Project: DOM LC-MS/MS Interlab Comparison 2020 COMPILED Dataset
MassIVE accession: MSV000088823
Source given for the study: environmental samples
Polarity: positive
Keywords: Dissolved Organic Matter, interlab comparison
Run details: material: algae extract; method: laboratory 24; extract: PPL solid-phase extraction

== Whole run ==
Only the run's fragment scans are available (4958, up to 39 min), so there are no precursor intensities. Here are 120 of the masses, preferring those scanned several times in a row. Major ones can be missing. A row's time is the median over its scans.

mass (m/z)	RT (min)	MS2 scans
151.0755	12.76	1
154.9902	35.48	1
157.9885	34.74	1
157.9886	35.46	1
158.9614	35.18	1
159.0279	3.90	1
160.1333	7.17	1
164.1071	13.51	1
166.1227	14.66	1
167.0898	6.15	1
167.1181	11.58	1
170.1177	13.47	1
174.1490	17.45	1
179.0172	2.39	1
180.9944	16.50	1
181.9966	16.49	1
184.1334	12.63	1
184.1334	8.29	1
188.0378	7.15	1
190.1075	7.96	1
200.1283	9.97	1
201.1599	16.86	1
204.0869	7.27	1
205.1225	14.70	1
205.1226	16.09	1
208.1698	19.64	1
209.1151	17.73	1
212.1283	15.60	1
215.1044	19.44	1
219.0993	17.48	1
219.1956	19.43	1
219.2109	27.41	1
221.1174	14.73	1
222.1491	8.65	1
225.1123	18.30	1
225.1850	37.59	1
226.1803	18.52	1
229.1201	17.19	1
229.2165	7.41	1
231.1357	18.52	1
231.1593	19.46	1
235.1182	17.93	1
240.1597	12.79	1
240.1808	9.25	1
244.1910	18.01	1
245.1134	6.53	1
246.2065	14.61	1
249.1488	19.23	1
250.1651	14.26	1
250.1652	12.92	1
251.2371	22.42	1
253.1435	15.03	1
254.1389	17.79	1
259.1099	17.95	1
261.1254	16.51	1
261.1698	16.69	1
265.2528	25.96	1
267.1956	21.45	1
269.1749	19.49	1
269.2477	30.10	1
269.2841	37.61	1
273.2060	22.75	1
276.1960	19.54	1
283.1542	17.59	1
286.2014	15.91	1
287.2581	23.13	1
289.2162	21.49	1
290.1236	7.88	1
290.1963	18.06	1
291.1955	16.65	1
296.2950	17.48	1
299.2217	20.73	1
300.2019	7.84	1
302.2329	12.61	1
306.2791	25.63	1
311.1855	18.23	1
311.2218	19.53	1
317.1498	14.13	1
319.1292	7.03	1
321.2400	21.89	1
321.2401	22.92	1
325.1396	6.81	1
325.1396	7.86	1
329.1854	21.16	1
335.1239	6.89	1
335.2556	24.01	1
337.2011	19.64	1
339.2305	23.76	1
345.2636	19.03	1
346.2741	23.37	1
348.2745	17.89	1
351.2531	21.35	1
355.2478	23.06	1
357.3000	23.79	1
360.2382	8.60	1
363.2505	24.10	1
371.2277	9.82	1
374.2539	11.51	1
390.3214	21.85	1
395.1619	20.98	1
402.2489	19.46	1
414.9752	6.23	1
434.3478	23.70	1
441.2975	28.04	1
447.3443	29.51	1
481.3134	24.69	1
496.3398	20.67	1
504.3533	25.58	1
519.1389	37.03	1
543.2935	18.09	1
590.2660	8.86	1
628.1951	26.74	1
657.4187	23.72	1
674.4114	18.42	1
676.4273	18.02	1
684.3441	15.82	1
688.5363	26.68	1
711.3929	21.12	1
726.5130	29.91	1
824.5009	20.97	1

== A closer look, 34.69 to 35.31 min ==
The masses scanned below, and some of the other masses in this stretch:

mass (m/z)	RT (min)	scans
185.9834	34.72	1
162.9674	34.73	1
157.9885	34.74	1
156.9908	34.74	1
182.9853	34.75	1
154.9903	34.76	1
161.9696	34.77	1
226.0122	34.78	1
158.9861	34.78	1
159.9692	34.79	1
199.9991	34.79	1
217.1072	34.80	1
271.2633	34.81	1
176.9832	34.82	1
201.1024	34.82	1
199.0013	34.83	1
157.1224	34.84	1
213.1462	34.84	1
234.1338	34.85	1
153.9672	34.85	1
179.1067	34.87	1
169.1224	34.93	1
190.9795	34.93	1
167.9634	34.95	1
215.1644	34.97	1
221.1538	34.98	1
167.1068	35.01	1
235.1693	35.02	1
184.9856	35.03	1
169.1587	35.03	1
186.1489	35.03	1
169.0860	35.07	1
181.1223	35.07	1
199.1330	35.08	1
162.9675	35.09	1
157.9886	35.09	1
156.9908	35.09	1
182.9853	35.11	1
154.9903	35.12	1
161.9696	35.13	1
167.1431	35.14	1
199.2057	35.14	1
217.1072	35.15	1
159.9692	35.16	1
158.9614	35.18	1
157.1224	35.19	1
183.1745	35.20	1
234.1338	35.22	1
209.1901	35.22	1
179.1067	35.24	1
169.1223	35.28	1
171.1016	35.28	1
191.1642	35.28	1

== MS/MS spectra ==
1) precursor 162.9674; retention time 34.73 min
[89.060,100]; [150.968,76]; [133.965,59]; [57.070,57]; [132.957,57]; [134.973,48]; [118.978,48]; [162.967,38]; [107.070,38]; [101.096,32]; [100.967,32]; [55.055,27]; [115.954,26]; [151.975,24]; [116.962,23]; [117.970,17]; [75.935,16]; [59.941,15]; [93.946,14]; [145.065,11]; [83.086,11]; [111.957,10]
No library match. No confident formula. Losses from the precursor: CO to 134.973, CH2O to 132.957, CO2 to 118.978, CH2O2 to 116.962.

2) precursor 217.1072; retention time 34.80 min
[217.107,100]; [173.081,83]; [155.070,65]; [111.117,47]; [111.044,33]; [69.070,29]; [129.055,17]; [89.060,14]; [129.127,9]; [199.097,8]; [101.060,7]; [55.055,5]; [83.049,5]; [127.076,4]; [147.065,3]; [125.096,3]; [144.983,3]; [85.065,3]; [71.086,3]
Tentative composition C10H17O5+. Confidence 0.82.
Fragment ions: 217.107 = C10H17O5+ (precursor) | 199.097 = C10H15O4+ | 173.081 = C8H13O4+ | 155.070 = C8H11O3+ | 129.127 = C8H17O+ | 129.055 = C6H9O3+ | 127.076 = C7H11O2+ | 111.117 = C8H15+ | 111.044 = C6H7O2+ | 101.060 = C5H9O2+ | 89.060 = C4H9O2+ | 83.049 = C5H7O+ | 69.070 = C5H9+ | 55.055 = C4H7+

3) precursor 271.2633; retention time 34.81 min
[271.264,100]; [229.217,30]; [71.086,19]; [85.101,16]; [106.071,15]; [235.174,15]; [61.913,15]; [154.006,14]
C17H35O2+; most likely C17H34O2 as [M+H]+. No structure assigned. Confidence 0.95.
Fragment ions: 271.264 = C17H35O2+ (precursor) | 229.217 = C14H29O2+ | 85.101 = C6H13+ | 71.086 = C5H11+
Possible structures for C17H34O2 [M+H]+ (probability): 49% Isopropyl myristate, CCCCCCCCCCCCCC(=O)OC(C)C | 4% Methyl hexadecanoate, CCCCCCCCCCCCCCCC(=O)OC | 4% Propyl tetradecanoate, CCCCCCCCCCCCCC(=O)OCCC | 43% none of these

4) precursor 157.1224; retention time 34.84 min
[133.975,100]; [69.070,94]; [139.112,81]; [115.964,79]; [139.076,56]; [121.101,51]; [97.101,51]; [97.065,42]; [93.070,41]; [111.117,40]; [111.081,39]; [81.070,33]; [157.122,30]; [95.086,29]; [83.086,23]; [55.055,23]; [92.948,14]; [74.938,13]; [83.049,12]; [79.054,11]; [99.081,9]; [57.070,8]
C9H17O2+; most likely C9H16O2 as [M+H]+. No structure assigned. Confidence 0.93. Likely class: Lactones.
Fragment ions: 157.122 = C9H17O2+ (precursor) | 139.112 = C9H15O+ | 111.117 = C8H15+ | 111.081 = C7H11O+ | 99.081 = C6H11O+ | 97.101 = C7H13+ | 97.065 = C6H9O+ | 95.086 = C7H11+ | 93.070 = C7H9+ | 83.086 = C6H11+ | 83.049 = C5H7O+ | 81.070 = C6H9+ | 79.054 = C6H7+ | 69.070 = C5H9+ | 57.070 = C4H9+ | 55.055 = C4H7+
Possible structures for C9H16O2 [M+H]+ (probability): 10% Delta-nonalactone, CCCCC1CCCC(=O)O1 | 8% Allyl hexanoate, C=CCOC(=O)CCCCC | 6% Hept-trans-2-en-1-yl acetate, CCCCC=CCOC(C)=O | 6% 8-ethyloxocan-2-one, CCC1CCCCCC(=O)O1 | 5% -Nonanolactone, CCCCCC1CCC(=O)O1 | 65% none of these

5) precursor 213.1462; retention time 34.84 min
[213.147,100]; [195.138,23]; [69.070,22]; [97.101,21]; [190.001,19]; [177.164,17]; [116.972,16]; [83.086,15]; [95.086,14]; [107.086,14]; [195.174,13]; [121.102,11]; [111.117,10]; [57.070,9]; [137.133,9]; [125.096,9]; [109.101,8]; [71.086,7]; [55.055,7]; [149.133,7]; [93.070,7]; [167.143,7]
C10H22NaO3+; most likely C10H22O3 as [M+Na]+. No structure assigned. Another ion of the same compound would help confirm this. Confidence 0.89.
Fragment ions: 213.147 = C10H22NaO3+ (precursor) | 137.133 = C10H17+ | 125.096 = C8H13O+ | 111.117 = C8H15+ | 109.101 = C8H13+ | 107.086 = C8H11+ | 97.101 = C7H13+ | 95.086 = C7H11+ | 93.070 = C7H9+ | 83.086 = C6H11+ | 71.086 = C5H11+ | 69.070 = C5H9+ | 57.070 = C4H9+ | 55.055 = C4H7+

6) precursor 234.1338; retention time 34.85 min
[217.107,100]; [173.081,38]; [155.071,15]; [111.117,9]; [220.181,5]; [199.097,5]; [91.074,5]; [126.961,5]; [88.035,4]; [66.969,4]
[M+NH4]+ of C10H16O5: Lactone G (AA-DEG), O=C1CCCCC(=O)OCCOCCO1, or an isomer much like it. Confidence 0.92.
Fragment ions: 217.107 = C10H17O5+ | 199.097 = C10H15O4+ | 173.081 = C8H13O4+ | 155.071 = C8H11O3+ | 111.117 = C8H15+
Possible structures for C10H16O5 [M+NH4]+ (probability): 46% Lactone G (AA-DEG), O=C1CCCCC(=O)OCCOCCO1 | 54% none of these

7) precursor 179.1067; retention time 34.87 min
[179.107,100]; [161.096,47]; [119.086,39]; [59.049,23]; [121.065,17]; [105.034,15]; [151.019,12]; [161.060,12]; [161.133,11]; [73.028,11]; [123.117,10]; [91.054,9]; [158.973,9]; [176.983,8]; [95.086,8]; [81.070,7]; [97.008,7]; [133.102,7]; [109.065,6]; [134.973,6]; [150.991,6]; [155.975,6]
Ion formula C11H15O2+; adduct and structure open. Confidence 1.00.
Fragment ions: 179.107 = C11H15O2+ (precursor) | 161.096 = C11H13O+ | 133.102 = C10H13+ | 123.117 = C9H15+ | 121.065 = C8H9O+ | 119.086 = C9H11+ | 109.065 = C7H9O+ | 105.034 = C7H5O+ | 95.086 = C7H11+ | 91.054 = C7H7+ | 81.070 = C6H9+ | 73.028 = C3H5O2+ | 59.049 = C3H7O+

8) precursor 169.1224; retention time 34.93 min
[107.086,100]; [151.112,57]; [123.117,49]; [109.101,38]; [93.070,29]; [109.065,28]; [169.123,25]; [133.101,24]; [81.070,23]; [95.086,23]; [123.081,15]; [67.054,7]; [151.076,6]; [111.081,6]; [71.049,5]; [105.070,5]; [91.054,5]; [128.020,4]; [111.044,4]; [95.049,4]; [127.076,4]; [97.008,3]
C10H17O2+; most likely C10H16O2 as [M+H]+. No structure assigned. Confidence 0.97.
Fragment ions: 169.123 = C10H17O2+ (precursor) | 151.112 = C10H15O+ | 133.101 = C10H13+ | 123.117 = C9H15+ | 123.081 = C8H11O+ | 111.081 = C7H11O+ | 111.044 = C6H7O2+ | 109.101 = C8H13+ | 109.065 = C7H9O+ | 107.086 = C8H11+ | 105.070 = C8H9+ | 95.086 = C7H11+ | 93.070 = C7H9+ | 91.054 = C7H7+ | 81.070 = C6H9+ | 71.049 = C4H7O+ | 67.054 = C5H7+

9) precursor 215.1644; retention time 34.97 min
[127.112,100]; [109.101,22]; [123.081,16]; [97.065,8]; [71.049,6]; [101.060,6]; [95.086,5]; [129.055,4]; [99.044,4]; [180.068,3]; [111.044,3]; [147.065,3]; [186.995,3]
C12H23O3+; most likely C12H22O3 as [M+H]+. No structure assigned. Confidence 0.90.
Fragment ions: 127.112 = C8H15O+ | 109.101 = C8H13+ | 101.060 = C5H9O2+ | 97.065 = C6H9O+ | 95.086 = C7H11+ | 71.049 = C4H7O+

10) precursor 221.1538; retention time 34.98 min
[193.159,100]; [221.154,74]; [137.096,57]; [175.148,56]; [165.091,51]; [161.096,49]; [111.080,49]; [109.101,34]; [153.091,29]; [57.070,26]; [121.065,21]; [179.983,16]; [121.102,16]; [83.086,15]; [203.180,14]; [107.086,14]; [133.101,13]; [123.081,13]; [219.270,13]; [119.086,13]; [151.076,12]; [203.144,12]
Ion formula C14H21O2+; adduct and structure open. Confidence 1.00.
Fragment ions: 221.154 = C14H21O2+ (precursor) | 203.144 = C14H19O+ | 193.159 = C13H21O+ | 175.148 = C13H19+ | 165.091 = C10H13O2+ | 161.096 = C11H13O+ | 153.091 = C9H13O2+ | 151.076 = C9H11O2+ | 137.096 = C9H13O+ | 133.101 = C10H13+ | 123.081 = C8H11O+ | 121.065 = C8H9O+ | 119.086 = C9H11+ | 111.080 = C7H11O+ | 109.101 = C8H13+ | 107.086 = C8H11+ | 83.086 = C6H11+ | 57.070 = C4H9+

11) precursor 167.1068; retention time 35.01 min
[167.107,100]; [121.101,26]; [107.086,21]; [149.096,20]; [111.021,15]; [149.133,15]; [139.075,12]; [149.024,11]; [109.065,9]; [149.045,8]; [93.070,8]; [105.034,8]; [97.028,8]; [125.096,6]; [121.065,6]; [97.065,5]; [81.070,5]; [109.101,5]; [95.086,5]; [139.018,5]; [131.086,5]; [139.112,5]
Ion formula C10H15O2+; adduct and structure open. Confidence 1.00.
Fragment ions: 167.107 = C10H15O2+ (precursor) | 149.096 = C10H13O+ | 139.112 = C9H15O+ | 139.075 = C8H11O2+ | 131.086 = C10H11+ | 125.096 = C8H13O+ | 121.065 = C8H9O+ | 109.101 = C8H13+ | 109.065 = C7H9O+ | 107.086 = C8H11+ | 105.034 = C7H5O+ | 97.065 = C6H9O+ | 97.028 = C5H5O2+ | 95.086 = C7H11+ | 93.070 = C7H9+ | 81.070 = C6H9+

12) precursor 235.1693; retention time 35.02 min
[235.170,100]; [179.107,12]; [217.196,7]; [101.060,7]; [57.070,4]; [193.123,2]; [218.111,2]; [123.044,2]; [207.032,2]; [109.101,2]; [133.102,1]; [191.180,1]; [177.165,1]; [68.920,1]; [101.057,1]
C15H23O2+; most likely C15H22O2 as [M+H]+. No structure assigned. Confidence 0.93.
Fragment ions: 235.170 = C15H23O2+ (precursor) | 193.123 = C12H17O2+ | 191.180 = C14H23+ | 179.107 = C11H15O2+ | 177.165 = C13H21+ | 133.102 = C10H13+ | 123.044 = C7H7O2+ | 109.101 = C8H13+ | 101.060 = C5H9O2+ | 57.070 = C4H9+

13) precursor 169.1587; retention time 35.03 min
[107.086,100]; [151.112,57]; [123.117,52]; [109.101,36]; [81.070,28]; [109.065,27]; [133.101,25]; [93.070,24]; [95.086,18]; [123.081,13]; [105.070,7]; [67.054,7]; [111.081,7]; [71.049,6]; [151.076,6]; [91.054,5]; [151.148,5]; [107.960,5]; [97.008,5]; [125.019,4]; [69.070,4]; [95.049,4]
C11H21O+; most likely C11H20O as [M+H]+. No structure assigned. Confidence 0.90.
Fragment ions: 151.148 = C11H19+ | 123.117 = C9H15+ | 111.081 = C7H11O+ | 109.101 = C8H13+ | 107.086 = C8H11+ | 95.086 = C7H11+ | 81.070 = C6H9+ | 71.049 = C4H7O+ | 69.070 = C5H9+ | 67.054 = C5H7+

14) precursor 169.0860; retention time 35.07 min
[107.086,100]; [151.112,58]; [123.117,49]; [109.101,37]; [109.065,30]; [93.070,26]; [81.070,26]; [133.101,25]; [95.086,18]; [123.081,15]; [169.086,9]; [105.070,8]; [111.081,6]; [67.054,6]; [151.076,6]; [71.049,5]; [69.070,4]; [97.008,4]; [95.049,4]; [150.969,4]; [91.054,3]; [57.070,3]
C9H13O3+; most likely C9H12O3 as [M+H]+. No structure assigned. Confidence 0.92.
Fragment ions: 169.086 = C9H13O3+ (precursor) | 151.076 = C9H11O2+ | 123.081 = C8H11O+ | 111.081 = C7H11O+ | 109.065 = C7H9O+ | 107.086 = C8H11+ | 105.070 = C8H9+ | 95.086 = C7H11+ | 93.070 = C7H9+ | 81.070 = C6H9+ | 71.049 = C4H7O+ | 69.070 = C5H9+ | 67.054 = C5H7+

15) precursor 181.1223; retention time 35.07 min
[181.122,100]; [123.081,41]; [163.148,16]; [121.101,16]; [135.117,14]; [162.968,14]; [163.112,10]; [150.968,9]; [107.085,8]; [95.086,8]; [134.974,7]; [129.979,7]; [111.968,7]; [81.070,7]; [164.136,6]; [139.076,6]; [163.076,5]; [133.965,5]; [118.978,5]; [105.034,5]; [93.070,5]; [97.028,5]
Ion formula C11H17O2+; adduct and structure open. Confidence 1.00.
Fragment ions: 181.122 = C11H17O2+ (precursor) | 163.112 = C11H15O+ | 139.076 = C8H11O2+ | 135.117 = C10H15+ | 123.081 = C8H11O+ | 107.085 = C8H11+ | 97.028 = C5H5O2+ | 95.086 = C7H11+ | 93.070 = C7H9+ | 81.070 = C6H9+
Possible structures for C11H16O2 [M+H]+ (probability): 10% Dihydroactinidiolide, CC1(C)CCCC2(C)OC(=O)C=C12 | 4% CC1=C(C)C2(C)CC(=O)OC2(C)C1 | 86% none of these

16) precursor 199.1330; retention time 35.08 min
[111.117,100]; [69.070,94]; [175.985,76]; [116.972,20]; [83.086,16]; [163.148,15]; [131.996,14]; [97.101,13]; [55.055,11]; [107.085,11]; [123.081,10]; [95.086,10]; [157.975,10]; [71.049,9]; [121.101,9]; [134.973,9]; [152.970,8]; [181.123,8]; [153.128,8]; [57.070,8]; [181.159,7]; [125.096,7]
Ion formula C11H19O3+; adduct and structure open. Confidence 0.99.
Fragment ions: 181.123 = C11H17O2+ | 153.128 = C10H17O+ | 125.096 = C8H13O+ | 123.081 = C8H11O+ | 111.117 = C8H15+ | 107.085 = C8H11+ | 97.101 = C7H13+ | 95.086 = C7H11+ | 83.086 = C6H11+ | 71.049 = C4H7O+ | 69.070 = C5H9+ | 57.070 = C4H9+ | 55.055 = C4H7+

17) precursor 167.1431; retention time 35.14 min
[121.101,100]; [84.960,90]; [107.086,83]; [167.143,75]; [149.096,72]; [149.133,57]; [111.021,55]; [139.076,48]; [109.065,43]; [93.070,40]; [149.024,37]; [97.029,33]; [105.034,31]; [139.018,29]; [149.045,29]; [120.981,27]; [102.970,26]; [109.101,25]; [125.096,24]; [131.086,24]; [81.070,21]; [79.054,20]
Ion formula C11H19O+; adduct and structure open. This scan alone may not settle the call.

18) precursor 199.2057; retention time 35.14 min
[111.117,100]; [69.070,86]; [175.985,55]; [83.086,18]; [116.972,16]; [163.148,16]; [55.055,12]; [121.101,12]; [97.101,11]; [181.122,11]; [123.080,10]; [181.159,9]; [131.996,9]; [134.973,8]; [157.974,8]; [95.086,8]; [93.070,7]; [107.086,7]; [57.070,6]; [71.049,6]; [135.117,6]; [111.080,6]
C13H27O+; most likely C13H26O as [M+H]+. No structure assigned. Confidence 0.95.
Fragment ions: 111.117 = C8H15+ | 97.101 = C7H13+ | 95.086 = C7H11+ | 83.086 = C6H11+ | 71.049 = C4H7O+ | 69.070 = C5H9+ | 57.070 = C4H9+ | 55.055 = C4H7+

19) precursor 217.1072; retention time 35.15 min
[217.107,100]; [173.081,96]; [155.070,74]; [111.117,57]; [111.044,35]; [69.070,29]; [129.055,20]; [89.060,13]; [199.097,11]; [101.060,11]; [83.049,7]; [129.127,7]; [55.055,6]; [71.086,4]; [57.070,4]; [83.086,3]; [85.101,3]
Tentative composition C10H17O5+. Confidence 0.82.
Fragment ions: 217.107 = C10H17O5+ (precursor) | 199.097 = C10H15O4+ | 173.081 = C8H13O4+ | 155.070 = C8H11O3+ | 129.127 = C8H17O+ | 129.055 = C6H9O3+ | 111.117 = C8H15+ | 111.044 = C6H7O2+ | 101.060 = C5H9O2+ | 89.060 = C4H9O2+ | 83.049 = C5H7O+ | 69.070 = C5H9+ | 55.055 = C4H7+

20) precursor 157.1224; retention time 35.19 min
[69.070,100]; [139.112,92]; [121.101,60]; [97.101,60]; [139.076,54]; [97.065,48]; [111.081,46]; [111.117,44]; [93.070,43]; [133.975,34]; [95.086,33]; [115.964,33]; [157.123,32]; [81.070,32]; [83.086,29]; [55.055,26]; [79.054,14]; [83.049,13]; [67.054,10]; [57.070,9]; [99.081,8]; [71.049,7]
C9H17O2+; most likely C9H16O2 as [M+H]+. No structure assigned. Confidence 0.93.
Fragment ions: 157.123 = C9H17O2+ (precursor) | 139.112 = C9H15O+ | 111.117 = C8H15+ | 111.081 = C7H11O+ | 99.081 = C6H11O+ | 97.101 = C7H13+ | 97.065 = C6H9O+ | 95.086 = C7H11+ | 93.070 = C7H9+ | 83.086 = C6H11+ | 83.049 = C5H7O+ | 81.070 = C6H9+ | 79.054 = C6H7+ | 71.049 = C4H7O+ | 69.070 = C5H9+ | 67.054 = C5H7+ | 57.070 = C4H9+ | 55.055 = C4H7+
Possible structures for C9H16O2 [M+H]+ (probability): 10% Delta-nonalactone, CCCCC1CCCC(=O)O1 | 8% Allyl hexanoate, C=CCOC(=O)CCCCC | 6% Hept-trans-2-en-1-yl acetate, CCCCC=CCOC(C)=O | 6% 8-ethyloxocan-2-one, CCC1CCCCCC(=O)O1 | 5% -Nonanolactone, CCCCCC1CCC(=O)O1 | 65% none of these

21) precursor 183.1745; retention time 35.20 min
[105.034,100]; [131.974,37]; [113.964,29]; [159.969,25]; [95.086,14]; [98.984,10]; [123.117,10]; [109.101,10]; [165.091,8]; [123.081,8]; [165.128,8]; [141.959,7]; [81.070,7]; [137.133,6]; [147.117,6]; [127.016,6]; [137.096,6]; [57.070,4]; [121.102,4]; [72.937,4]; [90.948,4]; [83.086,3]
C12H23O+; most likely C12H22O as [M+H]+. No structure assigned. Much of the strong signal is not assigned to this ion.

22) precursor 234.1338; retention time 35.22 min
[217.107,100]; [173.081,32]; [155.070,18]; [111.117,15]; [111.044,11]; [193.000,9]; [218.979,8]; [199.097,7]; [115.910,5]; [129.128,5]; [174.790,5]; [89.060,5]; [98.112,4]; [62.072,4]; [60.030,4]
Ion formula C10H20NO5+; adduct and structure open. Confidence 1.00.
Fragment ions: 217.107 = C10H17O5+ | 199.097 = C10H15O4+ | 173.081 = C8H13O4+ | 155.070 = C8H11O3+ | 129.128 = C8H17O+ | 111.117 = C8H15+ | 111.044 = C6H7O2+ | 89.060 = C4H9O2+

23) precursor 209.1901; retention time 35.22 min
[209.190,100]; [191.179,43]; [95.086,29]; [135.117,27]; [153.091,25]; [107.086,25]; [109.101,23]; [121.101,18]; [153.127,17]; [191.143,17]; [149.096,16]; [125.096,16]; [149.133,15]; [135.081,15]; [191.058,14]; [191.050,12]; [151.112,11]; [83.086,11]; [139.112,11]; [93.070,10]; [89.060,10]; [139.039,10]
Ion formula C14H25O+; adduct and structure open. Confidence 0.99.
Fragment ions: 209.190 = C14H25O+ (precursor) | 191.179 = C14H23+ | 153.127 = C10H17O+ | 151.112 = C10H15O+ | 149.133 = C11H17+ | 139.112 = C9H15O+ | 135.117 = C10H15+ | 125.096 = C8H13O+ | 109.101 = C8H13+ | 107.086 = C8H11+ | 95.086 = C7H11+ | 93.070 = C7H9+ | 83.086 = C6H11+

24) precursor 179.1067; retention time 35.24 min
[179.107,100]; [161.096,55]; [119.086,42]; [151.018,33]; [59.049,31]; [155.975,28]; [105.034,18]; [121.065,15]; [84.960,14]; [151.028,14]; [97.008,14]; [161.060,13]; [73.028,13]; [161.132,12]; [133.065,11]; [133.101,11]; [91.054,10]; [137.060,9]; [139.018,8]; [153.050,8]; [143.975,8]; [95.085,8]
C11H15O2+; most likely C11H14O2 as [M+H]+. No structure assigned. Confidence 0.90.
Fragment ions: 179.107 = C11H15O2+ (precursor) | 161.096 = C11H13O+ | 137.060 = C8H9O2+ | 133.101 = C10H13+ | 133.065 = C9H9O+ | 121.065 = C8H9O+ | 119.086 = C9H11+ | 105.034 = C7H5O+ | 95.085 = C7H11+ | 91.054 = C7H7+ | 73.028 = C3H5O2+ | 59.049 = C3H7O+

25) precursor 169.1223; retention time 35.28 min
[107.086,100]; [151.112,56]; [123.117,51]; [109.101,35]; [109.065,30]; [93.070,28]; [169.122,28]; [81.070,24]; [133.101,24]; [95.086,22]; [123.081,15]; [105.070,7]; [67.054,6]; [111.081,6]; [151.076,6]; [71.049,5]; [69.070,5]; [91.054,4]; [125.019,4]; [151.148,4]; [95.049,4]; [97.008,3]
C10H17O2+; most likely C10H16O2 as [M+H]+. No structure assigned. Confidence 0.97.
Fragment ions: 169.122 = C10H17O2+ (precursor) | 151.112 = C10H15O+ | 133.101 = C10H13+ | 123.117 = C9H15+ | 123.081 = C8H11O+ | 111.081 = C7H11O+ | 109.101 = C8H13+ | 109.065 = C7H9O+ | 107.086 = C8H11+ | 105.070 = C8H9+ | 95.086 = C7H11+ | 93.070 = C7H9+ | 91.054 = C7H7+ | 81.070 = C6H9+ | 71.049 = C4H7O+ | 69.070 = C5H9+ | 67.054 = C5H7+

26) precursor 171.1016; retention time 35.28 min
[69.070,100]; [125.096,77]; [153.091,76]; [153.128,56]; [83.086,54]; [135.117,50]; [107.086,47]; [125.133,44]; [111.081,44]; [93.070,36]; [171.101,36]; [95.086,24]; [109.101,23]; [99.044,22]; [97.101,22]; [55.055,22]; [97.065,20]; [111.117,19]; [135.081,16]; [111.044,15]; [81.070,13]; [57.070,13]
Ion formula C9H15O3+; adduct and structure open. Confidence 1.00.
Fragment ions: 171.101 = C9H15O3+ (precursor) | 153.091 = C9H13O2+ | 135.081 = C9H11O+ | 125.096 = C8H13O+ | 111.081 = C7H11O+ | 111.044 = C6H7O2+ | 109.101 = C8H13+ | 107.086 = C8H11+ | 99.044 = C5H7O2+ | 97.101 = C7H13+ | 97.065 = C6H9O+ | 95.086 = C7H11+ | 93.070 = C7H9+ | 83.086 = C6H11+ | 81.070 = C6H9+ | 69.070 = C5H9+ | 57.070 = C4H9+ | 55.055 = C4H7+

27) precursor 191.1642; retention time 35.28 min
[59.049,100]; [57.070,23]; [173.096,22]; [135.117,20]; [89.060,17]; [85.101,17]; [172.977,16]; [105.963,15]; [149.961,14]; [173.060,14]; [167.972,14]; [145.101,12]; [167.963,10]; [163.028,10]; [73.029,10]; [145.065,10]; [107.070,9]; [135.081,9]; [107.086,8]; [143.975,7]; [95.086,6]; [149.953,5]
C10H23O3+; most likely C10H22O3 as [M+H]+. No structure assigned. Confidence 0.94.
Fragment ions: 107.086 = C8H11+ | 107.070 = C4H11O3+ | 95.086 = C7H11+ | 89.060 = C4H9O2+ | 85.101 = C6H13+ | 73.029 = C3H5O2+ | 59.049 = C3H7O+ | 57.070 = C4H9+

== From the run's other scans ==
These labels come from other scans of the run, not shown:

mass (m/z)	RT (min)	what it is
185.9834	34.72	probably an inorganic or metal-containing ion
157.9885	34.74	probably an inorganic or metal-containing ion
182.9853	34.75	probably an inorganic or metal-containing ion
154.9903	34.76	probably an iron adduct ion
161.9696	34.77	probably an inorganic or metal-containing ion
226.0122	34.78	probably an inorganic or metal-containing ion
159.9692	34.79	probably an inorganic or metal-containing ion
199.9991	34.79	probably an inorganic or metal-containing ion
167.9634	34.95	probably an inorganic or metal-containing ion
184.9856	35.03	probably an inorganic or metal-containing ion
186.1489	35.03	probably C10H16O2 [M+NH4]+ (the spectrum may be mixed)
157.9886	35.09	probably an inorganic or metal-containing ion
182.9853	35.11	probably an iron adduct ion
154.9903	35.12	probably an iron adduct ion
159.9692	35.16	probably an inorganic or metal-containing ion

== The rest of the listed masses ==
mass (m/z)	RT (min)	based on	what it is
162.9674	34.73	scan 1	unknown
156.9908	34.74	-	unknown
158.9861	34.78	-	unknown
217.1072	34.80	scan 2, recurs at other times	tentatively C10H17O5+ (perhaps background, or a peak's tail)
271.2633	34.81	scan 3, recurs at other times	probably C17H34O2 [M+H]+ (perhaps background, or a peak's tail)
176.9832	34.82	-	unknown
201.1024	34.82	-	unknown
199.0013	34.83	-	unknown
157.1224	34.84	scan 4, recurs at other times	probably C9H16O2 [M+H]+ (perhaps background, or a peak's tail)
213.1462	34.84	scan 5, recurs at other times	probably C10H22O3 [M+Na]+ (perhaps background, or a peak's tail)
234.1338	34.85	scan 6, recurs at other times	Lactone G (AA-DEG) or an isomer, C10H16O5 [M+NH4]+, usually a lab contaminant (perhaps background, or a peak's tail)
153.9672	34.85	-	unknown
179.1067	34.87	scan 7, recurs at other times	C11H15O2+ (perhaps background, or a peak's tail)
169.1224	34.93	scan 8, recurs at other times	probably C10H16O2 [M+H]+ (perhaps background, or a peak's tail)
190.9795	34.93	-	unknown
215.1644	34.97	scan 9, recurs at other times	probably C12H22O3 [M+H]+ (perhaps background, or a peak's tail)
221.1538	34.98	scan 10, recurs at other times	C14H21O2+ (perhaps background, or a peak's tail)
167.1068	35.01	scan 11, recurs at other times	C10H15O2+ (perhaps background, or a peak's tail)
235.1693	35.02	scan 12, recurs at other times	probably C15H22O2 [M+H]+ (perhaps background, or a peak's tail)
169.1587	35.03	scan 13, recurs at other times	probably C11H20O [M+H]+ (perhaps background, or a peak's tail)
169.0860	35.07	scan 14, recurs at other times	probably C9H12O3 [M+H]+ (perhaps background, or a peak's tail)
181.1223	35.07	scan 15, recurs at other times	C11H17O2+ (perhaps background, or a peak's tail)
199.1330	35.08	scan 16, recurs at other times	C11H19O3+ (perhaps background, or a peak's tail)
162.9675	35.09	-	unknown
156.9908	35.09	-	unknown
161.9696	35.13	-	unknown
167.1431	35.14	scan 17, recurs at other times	probably C11H19O+ (perhaps background, or a peak's tail)
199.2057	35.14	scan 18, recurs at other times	probably C13H26O [M+H]+ (perhaps background, or a peak's tail)
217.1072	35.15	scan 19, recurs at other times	tentatively C10H17O5+ (perhaps background, or a peak's tail)
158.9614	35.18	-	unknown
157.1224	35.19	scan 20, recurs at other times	probably C9H16O2 [M+H]+ (perhaps background, or a peak's tail)
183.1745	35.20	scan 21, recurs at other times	probably C12H22O [M+H]+ (the spectrum may be mixed) (perhaps background, or a peak's tail)
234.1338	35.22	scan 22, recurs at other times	C10H20NO5+ (perhaps background, or a peak's tail)
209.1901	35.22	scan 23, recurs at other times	C14H25O+ (perhaps background, or a peak's tail)
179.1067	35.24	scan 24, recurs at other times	probably C11H14O2 [M+H]+ (perhaps background, or a peak's tail)
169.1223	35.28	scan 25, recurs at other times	probably C10H16O2 [M+H]+ (perhaps background, or a peak's tail)
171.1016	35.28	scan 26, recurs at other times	C9H15O3+ (perhaps background, or a peak's tail)
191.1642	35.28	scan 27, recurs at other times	probably C10H22O3 [M+H]+ (perhaps background, or a peak's tail)